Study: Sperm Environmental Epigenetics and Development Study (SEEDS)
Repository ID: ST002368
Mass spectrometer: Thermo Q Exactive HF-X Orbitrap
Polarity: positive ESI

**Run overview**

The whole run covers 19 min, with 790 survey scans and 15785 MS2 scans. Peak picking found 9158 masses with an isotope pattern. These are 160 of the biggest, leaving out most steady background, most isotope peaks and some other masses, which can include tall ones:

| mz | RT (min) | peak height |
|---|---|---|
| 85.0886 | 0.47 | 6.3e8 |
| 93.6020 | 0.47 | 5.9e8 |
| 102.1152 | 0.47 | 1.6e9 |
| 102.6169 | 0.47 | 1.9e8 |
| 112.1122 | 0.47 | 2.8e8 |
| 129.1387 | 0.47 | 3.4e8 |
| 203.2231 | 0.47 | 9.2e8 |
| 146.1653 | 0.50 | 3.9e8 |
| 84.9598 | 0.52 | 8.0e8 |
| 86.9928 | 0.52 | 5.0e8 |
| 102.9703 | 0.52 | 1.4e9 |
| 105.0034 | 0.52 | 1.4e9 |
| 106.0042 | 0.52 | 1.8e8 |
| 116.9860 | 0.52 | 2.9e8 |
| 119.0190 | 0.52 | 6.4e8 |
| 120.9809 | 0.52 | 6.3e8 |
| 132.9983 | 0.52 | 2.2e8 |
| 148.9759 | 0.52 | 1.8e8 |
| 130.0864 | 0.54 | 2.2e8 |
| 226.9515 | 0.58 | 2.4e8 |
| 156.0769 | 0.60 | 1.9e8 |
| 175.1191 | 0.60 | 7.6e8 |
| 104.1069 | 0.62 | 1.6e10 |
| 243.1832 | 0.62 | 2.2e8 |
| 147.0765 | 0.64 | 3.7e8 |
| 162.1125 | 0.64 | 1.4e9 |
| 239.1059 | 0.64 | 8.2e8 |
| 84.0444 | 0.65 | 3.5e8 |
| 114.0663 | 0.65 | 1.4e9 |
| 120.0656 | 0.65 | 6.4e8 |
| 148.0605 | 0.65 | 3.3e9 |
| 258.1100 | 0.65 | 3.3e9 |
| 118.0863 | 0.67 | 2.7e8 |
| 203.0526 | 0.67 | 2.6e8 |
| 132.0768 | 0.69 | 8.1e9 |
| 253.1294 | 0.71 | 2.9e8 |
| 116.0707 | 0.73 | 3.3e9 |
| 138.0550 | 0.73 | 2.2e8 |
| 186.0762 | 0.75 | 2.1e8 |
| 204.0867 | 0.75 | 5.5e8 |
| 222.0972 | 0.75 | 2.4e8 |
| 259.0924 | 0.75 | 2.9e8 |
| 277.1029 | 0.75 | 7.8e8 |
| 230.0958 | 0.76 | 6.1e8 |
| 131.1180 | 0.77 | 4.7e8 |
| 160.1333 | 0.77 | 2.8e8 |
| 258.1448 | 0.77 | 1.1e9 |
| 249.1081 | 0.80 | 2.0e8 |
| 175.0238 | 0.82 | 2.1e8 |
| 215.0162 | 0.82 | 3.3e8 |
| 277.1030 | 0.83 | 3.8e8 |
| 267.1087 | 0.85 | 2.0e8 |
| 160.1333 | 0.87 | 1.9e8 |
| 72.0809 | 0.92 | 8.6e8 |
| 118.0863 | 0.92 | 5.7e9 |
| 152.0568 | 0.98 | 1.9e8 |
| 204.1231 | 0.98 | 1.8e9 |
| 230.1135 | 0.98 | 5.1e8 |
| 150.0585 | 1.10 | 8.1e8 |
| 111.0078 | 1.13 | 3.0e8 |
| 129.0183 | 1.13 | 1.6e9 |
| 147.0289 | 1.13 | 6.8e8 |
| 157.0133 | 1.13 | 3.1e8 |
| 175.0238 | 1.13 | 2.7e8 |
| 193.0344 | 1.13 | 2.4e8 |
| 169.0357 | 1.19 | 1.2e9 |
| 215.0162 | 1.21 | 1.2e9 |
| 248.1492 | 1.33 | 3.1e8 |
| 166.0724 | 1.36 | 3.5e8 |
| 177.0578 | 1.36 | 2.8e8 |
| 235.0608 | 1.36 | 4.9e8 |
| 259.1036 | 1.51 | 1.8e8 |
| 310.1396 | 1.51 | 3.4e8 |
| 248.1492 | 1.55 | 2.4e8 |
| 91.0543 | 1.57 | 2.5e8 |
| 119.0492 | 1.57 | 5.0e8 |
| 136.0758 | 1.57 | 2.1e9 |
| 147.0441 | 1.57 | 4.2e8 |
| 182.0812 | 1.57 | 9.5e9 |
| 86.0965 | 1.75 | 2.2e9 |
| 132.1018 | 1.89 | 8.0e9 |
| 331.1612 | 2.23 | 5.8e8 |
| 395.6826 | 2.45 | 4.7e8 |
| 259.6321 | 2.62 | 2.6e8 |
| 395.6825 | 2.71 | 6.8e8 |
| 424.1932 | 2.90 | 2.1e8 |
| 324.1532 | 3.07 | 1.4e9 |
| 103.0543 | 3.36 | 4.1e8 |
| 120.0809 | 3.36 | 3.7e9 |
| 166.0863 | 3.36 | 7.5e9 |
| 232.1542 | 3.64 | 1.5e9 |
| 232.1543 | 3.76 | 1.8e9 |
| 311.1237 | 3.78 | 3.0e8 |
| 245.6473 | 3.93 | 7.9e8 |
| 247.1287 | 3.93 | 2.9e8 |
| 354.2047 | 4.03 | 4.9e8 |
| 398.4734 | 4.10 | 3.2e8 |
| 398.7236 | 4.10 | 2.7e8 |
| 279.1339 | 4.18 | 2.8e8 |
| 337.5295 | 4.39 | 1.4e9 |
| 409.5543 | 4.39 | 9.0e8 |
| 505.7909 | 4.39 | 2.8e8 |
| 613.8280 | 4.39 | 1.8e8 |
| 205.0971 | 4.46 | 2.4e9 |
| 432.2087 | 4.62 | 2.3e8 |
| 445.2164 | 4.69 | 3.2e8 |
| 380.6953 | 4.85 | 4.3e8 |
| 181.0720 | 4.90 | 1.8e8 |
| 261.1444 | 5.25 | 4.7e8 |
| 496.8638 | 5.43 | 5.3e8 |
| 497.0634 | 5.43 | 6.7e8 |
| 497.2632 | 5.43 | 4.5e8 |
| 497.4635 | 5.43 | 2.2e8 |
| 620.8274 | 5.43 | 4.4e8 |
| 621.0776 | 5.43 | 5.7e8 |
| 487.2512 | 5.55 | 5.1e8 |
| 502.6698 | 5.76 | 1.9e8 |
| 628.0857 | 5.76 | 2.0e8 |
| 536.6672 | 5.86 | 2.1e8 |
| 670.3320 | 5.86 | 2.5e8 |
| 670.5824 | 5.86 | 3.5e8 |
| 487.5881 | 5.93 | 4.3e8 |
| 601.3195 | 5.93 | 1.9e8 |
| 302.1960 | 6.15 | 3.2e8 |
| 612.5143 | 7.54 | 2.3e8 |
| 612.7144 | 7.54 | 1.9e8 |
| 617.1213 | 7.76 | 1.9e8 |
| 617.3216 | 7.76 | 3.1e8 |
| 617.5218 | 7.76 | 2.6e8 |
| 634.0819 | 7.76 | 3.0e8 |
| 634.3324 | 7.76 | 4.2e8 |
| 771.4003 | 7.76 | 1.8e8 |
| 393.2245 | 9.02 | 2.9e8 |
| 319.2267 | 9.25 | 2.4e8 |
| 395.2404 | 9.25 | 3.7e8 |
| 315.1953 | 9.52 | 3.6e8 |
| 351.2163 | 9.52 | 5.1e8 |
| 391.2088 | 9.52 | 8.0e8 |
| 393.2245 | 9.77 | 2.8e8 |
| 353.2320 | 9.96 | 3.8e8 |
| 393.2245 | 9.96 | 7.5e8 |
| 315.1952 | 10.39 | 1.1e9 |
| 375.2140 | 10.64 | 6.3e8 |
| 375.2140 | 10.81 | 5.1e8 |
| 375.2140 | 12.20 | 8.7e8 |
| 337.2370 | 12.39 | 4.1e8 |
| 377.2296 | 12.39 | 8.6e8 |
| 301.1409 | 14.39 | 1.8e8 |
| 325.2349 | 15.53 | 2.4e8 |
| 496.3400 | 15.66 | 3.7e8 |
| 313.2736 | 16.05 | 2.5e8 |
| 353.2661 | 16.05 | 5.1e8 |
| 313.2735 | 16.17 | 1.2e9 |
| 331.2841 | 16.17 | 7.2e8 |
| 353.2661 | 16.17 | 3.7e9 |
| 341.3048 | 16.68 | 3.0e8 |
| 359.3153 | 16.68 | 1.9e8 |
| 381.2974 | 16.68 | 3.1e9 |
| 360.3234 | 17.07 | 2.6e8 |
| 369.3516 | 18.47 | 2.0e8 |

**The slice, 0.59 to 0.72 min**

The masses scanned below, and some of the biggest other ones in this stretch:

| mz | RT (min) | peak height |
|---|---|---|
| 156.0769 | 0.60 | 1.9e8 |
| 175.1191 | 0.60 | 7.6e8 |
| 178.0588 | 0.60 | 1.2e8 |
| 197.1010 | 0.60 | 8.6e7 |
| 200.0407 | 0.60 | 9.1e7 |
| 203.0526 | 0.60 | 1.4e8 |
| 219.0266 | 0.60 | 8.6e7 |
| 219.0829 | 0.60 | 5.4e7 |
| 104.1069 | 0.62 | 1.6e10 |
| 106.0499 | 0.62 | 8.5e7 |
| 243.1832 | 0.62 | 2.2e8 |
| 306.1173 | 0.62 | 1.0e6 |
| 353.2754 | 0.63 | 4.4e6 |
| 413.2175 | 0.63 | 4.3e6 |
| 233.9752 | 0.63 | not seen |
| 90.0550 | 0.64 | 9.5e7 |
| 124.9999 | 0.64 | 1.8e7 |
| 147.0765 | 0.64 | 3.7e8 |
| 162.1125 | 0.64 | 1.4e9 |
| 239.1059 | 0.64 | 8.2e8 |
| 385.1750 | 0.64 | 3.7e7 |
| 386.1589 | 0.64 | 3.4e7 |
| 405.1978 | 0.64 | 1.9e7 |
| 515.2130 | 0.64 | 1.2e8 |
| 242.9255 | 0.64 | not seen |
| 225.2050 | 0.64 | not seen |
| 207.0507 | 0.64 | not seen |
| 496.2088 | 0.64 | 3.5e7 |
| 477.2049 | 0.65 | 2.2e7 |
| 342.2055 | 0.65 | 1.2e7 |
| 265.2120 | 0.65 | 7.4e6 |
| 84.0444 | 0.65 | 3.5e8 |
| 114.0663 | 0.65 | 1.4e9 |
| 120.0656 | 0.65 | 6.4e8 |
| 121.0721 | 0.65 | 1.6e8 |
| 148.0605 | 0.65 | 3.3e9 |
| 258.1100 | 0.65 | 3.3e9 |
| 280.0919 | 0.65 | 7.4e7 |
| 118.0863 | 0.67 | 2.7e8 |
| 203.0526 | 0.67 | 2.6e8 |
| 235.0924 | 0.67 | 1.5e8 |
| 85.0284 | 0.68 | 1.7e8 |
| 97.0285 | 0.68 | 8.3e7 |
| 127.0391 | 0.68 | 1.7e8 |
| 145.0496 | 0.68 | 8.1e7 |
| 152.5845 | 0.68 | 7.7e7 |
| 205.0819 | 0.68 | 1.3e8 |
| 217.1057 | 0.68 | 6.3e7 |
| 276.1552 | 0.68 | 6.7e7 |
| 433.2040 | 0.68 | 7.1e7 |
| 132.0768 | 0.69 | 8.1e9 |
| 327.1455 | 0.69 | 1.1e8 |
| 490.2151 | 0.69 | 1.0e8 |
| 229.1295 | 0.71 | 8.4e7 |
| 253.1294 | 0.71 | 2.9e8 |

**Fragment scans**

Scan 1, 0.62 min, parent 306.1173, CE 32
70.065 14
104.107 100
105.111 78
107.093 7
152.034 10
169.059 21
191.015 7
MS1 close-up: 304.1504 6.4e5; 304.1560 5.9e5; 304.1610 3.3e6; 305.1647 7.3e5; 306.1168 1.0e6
C11H17N5NaO4+; most likely C11H17N5O4 as [M+Na]+. No structure assigned. A better scan would help confirm this.
Annotated peaks: 70.065: C4H8N+; 104.107: C5H14NO+; 152.034: C7H6NO3+; 169.059: C5H10N2NaO3+

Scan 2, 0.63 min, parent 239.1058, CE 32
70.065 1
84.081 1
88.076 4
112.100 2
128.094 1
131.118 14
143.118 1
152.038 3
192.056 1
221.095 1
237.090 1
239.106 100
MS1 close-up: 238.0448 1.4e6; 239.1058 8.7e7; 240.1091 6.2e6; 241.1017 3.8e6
Putatively 4-(2-Hydroxyethyl)-1-piperazineethanesulfonic acid (C8H18N2O4S, [M+H]+): O=S(=O)([O-])CCN1CC[NH+](CCO)CC1.
Annotated peaks: 70.065: C4H8N+; 84.081: C5H10N+; 88.076: C4H10NO+; 131.118: C6H15N2O+; 143.118: C7H15N2O+ (loss of CH4O3S); 152.038: C4H10NO3S+ (loss of C4H9NO); 221.095: C8H17N2O3S+ (loss of H2O); 239.106: precursor

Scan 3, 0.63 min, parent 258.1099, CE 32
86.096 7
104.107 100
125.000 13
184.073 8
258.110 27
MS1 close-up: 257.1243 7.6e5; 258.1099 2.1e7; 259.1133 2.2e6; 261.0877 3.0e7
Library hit: Glycero-3-phosphocholine; C8H20NO6P; [M+H]+; C[N+](C)(C)CCOP(=O)([O-])OCC(O)CO.
Annotated peaks: 86.096: C5H12N+; 104.107: C5H14NO+; 125.000: C2H6O4P+; 184.073: C5H15NO4P+ (loss of C3H6O2); 258.110: precursor

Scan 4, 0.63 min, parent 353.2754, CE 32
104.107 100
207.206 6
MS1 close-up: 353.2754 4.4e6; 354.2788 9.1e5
Ion formula probably C15H37N4O5+. Another ion of the same compound would help confirm this.
Annotated peaks: 104.107: C5H14NO+

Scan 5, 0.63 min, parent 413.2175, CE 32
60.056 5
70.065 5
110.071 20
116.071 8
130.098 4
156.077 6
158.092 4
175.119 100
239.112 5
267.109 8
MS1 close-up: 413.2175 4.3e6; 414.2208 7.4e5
Small ions: 156.077 C6H10N3O2+, 116.071 C5H10NO2+, 110.071 C5H8N3+. Possible markers: 110.071 (histidine immonium). No confident formula. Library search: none.

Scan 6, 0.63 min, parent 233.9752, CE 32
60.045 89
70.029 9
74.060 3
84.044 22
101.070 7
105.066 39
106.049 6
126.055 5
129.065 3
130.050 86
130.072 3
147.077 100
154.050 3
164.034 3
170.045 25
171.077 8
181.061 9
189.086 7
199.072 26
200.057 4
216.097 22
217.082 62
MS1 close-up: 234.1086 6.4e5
No confident formula. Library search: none.

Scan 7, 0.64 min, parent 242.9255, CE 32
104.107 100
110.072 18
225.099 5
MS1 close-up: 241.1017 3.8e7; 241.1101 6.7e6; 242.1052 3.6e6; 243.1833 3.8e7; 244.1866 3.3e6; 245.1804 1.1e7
Probably not a sample metabolite as such: salt cluster ion, C3H3O6Na3K+. A better scan would help confirm this.

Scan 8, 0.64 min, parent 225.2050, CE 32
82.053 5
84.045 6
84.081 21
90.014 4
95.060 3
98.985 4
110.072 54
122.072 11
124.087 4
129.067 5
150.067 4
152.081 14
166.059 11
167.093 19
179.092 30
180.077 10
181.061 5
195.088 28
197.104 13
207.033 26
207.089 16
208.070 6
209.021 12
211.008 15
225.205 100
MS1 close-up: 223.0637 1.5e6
Composition C10H26N4Na+; not identified further. Another ion of the same compound would help confirm this.

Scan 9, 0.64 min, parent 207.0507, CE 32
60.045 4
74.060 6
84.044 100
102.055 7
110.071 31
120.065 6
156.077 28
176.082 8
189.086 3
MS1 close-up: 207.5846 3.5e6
Ion formula probably C7H11O7+. A better scan would help confirm this. Much of the strong signal is not assigned to this ion.

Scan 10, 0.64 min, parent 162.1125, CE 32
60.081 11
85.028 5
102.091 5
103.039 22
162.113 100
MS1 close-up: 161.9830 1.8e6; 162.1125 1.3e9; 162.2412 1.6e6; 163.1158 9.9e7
Composition C7H16NO3+; not identified further.
Annotated peaks: 60.081: C3H10N+; 85.028: C4H5O2+; 102.091: C5H12NO+ (loss of C2H4O2); 103.039: C4H7O3+ (loss of C3H9N); 162.113: precursor

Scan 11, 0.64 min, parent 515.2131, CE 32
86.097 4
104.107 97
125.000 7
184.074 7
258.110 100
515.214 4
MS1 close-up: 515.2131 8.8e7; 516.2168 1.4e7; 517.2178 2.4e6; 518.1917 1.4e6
Comes out with scan 3, and together they fit one molecule, C8H20NO6P, as [M+H]+ there and [2M+H]+ here. The ion is then C16H41N2O12P2+.
Annotated peaks: 86.097: C5H12N+; 104.107: C5H14NO+; 125.000: C2H6O4P+; 184.074: C5H15NO4P+; 258.110: C8H21NO6P+; 515.214: precursor

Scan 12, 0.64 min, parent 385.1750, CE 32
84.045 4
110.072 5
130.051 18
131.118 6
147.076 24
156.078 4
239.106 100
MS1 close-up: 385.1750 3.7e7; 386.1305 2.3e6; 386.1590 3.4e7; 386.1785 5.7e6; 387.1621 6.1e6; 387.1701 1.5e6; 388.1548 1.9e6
Small ions: 147.076 C5H11N2O3+, 131.118 C6H15N2O+, 130.051 C5H8NO3+. Tentative formulas, best first: C15H26N6O4P+, score 0.10. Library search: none.

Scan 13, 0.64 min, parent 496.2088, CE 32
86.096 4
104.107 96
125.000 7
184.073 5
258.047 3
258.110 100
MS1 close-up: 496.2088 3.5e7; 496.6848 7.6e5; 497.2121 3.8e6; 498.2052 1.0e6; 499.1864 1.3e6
Small ions: 104.107 C5H14NO+. Possible markers: 104.107 (choline). No confident formula. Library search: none.

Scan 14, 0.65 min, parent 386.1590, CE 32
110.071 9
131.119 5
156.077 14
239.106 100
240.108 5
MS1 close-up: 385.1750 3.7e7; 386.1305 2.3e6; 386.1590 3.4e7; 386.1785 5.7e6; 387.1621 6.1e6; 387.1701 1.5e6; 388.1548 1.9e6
Small ions: 156.077 C6H10N3O2+, 110.071 C5H8N3+. Tentative formulas, best first: C15H25N5O5P+, score 0.18. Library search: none.

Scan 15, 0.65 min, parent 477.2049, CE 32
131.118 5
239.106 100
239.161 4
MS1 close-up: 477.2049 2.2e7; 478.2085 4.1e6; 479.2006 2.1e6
Likely 4-(2-Hydroxyethyl)-1-piperazineethanesulfonic acid, O=S(=O)(O)CCN1CCN(CCO)CC1 (C8H18N2O4S, [2M+H]+). Likely class: Diazinanes. Another ion of the same compound would help confirm this.
Annotated peaks: 131.118: C6H15N2O+

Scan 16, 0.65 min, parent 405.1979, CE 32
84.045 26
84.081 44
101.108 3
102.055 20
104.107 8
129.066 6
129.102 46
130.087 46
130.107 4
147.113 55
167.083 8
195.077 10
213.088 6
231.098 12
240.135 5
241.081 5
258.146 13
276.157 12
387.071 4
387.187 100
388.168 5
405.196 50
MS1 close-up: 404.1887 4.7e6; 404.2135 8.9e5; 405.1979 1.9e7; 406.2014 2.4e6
C16H29N4O8+; most likely C16H28N4O8 as [M+H]+. No structure assigned. Likely class: Polypeptides.
Annotated peaks: 84.045: C4H6NO+; 84.081: C5H10N+; 102.055: C4H8NO2+; 104.107: C5H14NO+; 129.066: C5H9N2O2+; 129.102: C6H13N2O+; 130.087: C6H12NO2+; 147.113: C6H15N2O2+; 195.077: C9H11N2O3+; 213.088: C9H13N2O4+; 231.098: C9H15N2O5+; 240.135: C11H18N3O3+; 387.187: C16H27N4O7+ (loss of H2O); 405.196: precursor

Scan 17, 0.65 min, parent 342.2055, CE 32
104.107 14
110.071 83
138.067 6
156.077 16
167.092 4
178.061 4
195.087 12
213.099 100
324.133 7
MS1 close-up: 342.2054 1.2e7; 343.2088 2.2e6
Small ions: 110.071 C5H8N3+, 104.107 C5H14NO+. Possible markers: 110.071 (histidine immonium). No confident formula. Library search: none.

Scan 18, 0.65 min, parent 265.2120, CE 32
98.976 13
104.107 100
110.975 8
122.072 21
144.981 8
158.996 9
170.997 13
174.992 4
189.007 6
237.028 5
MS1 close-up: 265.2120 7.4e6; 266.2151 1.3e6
Small ions: 122.072 C6H8N3+, 104.107 C5H14NO+. Possible markers: 104.107 (choline). Tentative formulas, best first: C12H29N2O4+, score 0.10. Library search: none.

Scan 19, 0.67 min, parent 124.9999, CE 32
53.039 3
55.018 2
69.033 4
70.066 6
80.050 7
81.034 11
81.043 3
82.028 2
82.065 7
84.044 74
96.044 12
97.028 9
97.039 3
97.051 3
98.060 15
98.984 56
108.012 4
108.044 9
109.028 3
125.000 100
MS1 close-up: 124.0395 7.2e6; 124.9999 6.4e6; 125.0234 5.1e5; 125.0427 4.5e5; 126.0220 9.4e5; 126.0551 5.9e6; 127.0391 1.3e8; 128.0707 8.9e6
Elutes with scan 3, whose fragments include this mass, so it may be a piece broken off in the ion source. Going by this scan only: Composition C2H6O4P+; not identified further. A better scan would help confirm this.

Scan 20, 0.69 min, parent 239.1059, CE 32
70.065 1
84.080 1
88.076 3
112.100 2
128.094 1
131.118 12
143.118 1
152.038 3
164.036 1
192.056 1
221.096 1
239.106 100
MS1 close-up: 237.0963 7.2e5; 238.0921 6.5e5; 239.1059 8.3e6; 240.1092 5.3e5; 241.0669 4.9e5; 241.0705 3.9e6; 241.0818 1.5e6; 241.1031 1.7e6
Neutral formula C8H18N2O4S ([M+H]+); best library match 4-(2-Hydroxyethyl)-1-piperazineethanesulfonic acid, SMILES O=S(=O)([O-])CCN1CC[NH+](CCO)CC1. Compound class: Diazinanes.
Annotated peaks: 70.065: C4H8N+; 84.080: C5H10N+; 88.076: C4H10NO+; 131.118: C6H15N2O+; 143.118: C7H15N2O+ (loss of CH4O3S); 152.038: C4H10NO3S+ (loss of C4H9NO); 221.096: C8H17N2O3S+ (loss of H2O); 239.106: precursor

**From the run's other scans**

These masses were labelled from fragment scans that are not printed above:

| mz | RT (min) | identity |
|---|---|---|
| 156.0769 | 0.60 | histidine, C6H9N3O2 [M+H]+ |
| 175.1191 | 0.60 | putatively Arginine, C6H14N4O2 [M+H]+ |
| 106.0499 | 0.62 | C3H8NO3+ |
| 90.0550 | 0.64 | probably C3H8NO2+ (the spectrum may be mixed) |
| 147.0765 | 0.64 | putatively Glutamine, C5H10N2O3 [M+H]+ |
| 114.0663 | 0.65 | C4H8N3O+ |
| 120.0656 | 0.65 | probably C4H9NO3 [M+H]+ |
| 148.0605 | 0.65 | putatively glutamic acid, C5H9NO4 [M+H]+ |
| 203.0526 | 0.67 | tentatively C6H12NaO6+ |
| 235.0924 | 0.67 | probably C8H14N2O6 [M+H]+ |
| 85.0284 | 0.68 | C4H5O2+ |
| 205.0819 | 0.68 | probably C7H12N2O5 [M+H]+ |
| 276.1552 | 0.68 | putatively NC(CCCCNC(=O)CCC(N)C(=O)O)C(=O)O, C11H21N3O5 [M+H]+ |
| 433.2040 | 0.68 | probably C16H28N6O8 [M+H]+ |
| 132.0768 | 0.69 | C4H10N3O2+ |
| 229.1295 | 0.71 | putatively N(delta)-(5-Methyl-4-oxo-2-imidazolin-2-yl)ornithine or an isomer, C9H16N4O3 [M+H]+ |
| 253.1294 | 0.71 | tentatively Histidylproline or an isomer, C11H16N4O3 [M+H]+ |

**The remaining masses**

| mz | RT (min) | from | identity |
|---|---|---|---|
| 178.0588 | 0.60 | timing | probably [M+Na]+ of the molecule that gives 156.0769 (histidine) |
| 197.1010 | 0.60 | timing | probably [M+Na]+ of the molecule that gives 175.1191 (putatively Arginine) |
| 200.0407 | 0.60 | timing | probably [M+2Na-H]+ of the molecule that gives 156.0769 (histidine) |
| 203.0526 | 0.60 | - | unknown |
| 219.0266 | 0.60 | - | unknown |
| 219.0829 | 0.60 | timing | probably [M+2Na-H]+ of the molecule that gives 175.1191 (putatively Arginine) |
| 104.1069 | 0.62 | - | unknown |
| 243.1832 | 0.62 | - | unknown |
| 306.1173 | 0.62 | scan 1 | probably C11H17N5O4 [M+Na]+ |
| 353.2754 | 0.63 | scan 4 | tentatively C15H37N4O5+ |
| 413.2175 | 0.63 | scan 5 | unknown |
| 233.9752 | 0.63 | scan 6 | unknown |
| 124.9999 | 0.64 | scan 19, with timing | C2H6O4P+, probably an in-source fragment of the molecule that gives 258.1100 (putatively Glycero-3-phosphocholine) |
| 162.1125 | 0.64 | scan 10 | C7H16NO3+ |
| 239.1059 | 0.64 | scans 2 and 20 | putatively 4-(2-Hydroxyethyl)-1-piperazineethanesulfonic acid, C8H18N2O4S [M+H]+, usually a lab contaminant |
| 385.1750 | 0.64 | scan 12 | unknown |
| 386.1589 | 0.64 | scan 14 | unknown |
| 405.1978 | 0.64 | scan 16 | probably C16H28N4O8 [M+H]+ |
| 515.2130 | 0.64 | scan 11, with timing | probably [2M+H]+ of the molecule that gives 258.1100 (putatively Glycero-3-phosphocholine) |
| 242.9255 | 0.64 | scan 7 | probably a salt cluster ion (not in the survey scan, so doubtful) |
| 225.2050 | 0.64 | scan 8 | probably C10H26N4Na+ (not in the survey scan, so doubtful) |
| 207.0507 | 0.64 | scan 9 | tentatively C7H11O7+ (the spectrum may be mixed) (not in the survey scan, so doubtful) |
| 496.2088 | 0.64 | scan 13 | unknown |
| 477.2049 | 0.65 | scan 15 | likely 4-(2-Hydroxyethyl)-1-piperazineethanesulfonic acid, C8H18N2O4S [2M+H]+, usually a lab contaminant |
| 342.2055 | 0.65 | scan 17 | unknown |
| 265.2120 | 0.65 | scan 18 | unknown |
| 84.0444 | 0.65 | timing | probably [M+H-2H2O]+ of the molecule that gives 120.0656 (C4H9NO3) |
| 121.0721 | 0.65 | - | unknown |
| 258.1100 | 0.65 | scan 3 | putatively Glycero-3-phosphocholine, C8H20NO6P [M+H]+ |
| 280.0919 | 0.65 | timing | probably [M+Na]+ of the molecule that gives 258.1100 (putatively Glycero-3-phosphocholine) |
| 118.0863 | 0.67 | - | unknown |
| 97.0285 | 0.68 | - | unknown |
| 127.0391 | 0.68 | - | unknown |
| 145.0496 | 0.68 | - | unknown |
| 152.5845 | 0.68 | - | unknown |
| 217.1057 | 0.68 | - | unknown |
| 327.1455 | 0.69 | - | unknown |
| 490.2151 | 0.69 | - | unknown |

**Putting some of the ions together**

- At 0.60 min, 3 masses probably come from one molecule, putatively Arginine (C6H14N4O2): 175.1191 [M+H]+, 197.1010 [M+Na]+ and 219.0829 [M+2Na-H]+.
- At 0.60 min, 3 masses probably come from one molecule, histidine (C6H9N3O2): 156.0769 [M+H]+, 178.0588 [M+Na]+ and 200.0407 [M+2Na-H]+.
- At 0.65 min, 4 masses probably come from one molecule, putatively Glycero-3-phosphocholine (C8H20NO6P): 258.1100 [M+H]+, 280.0919 [M+Na]+, 515.2130 [2M+H]+ and 124.9999 fragment.
- At 0.65 min, 2 masses probably come from one molecule, C4H9NO3: 120.0656 [M+H]+ and 84.0444 [M+H-2H2O]+.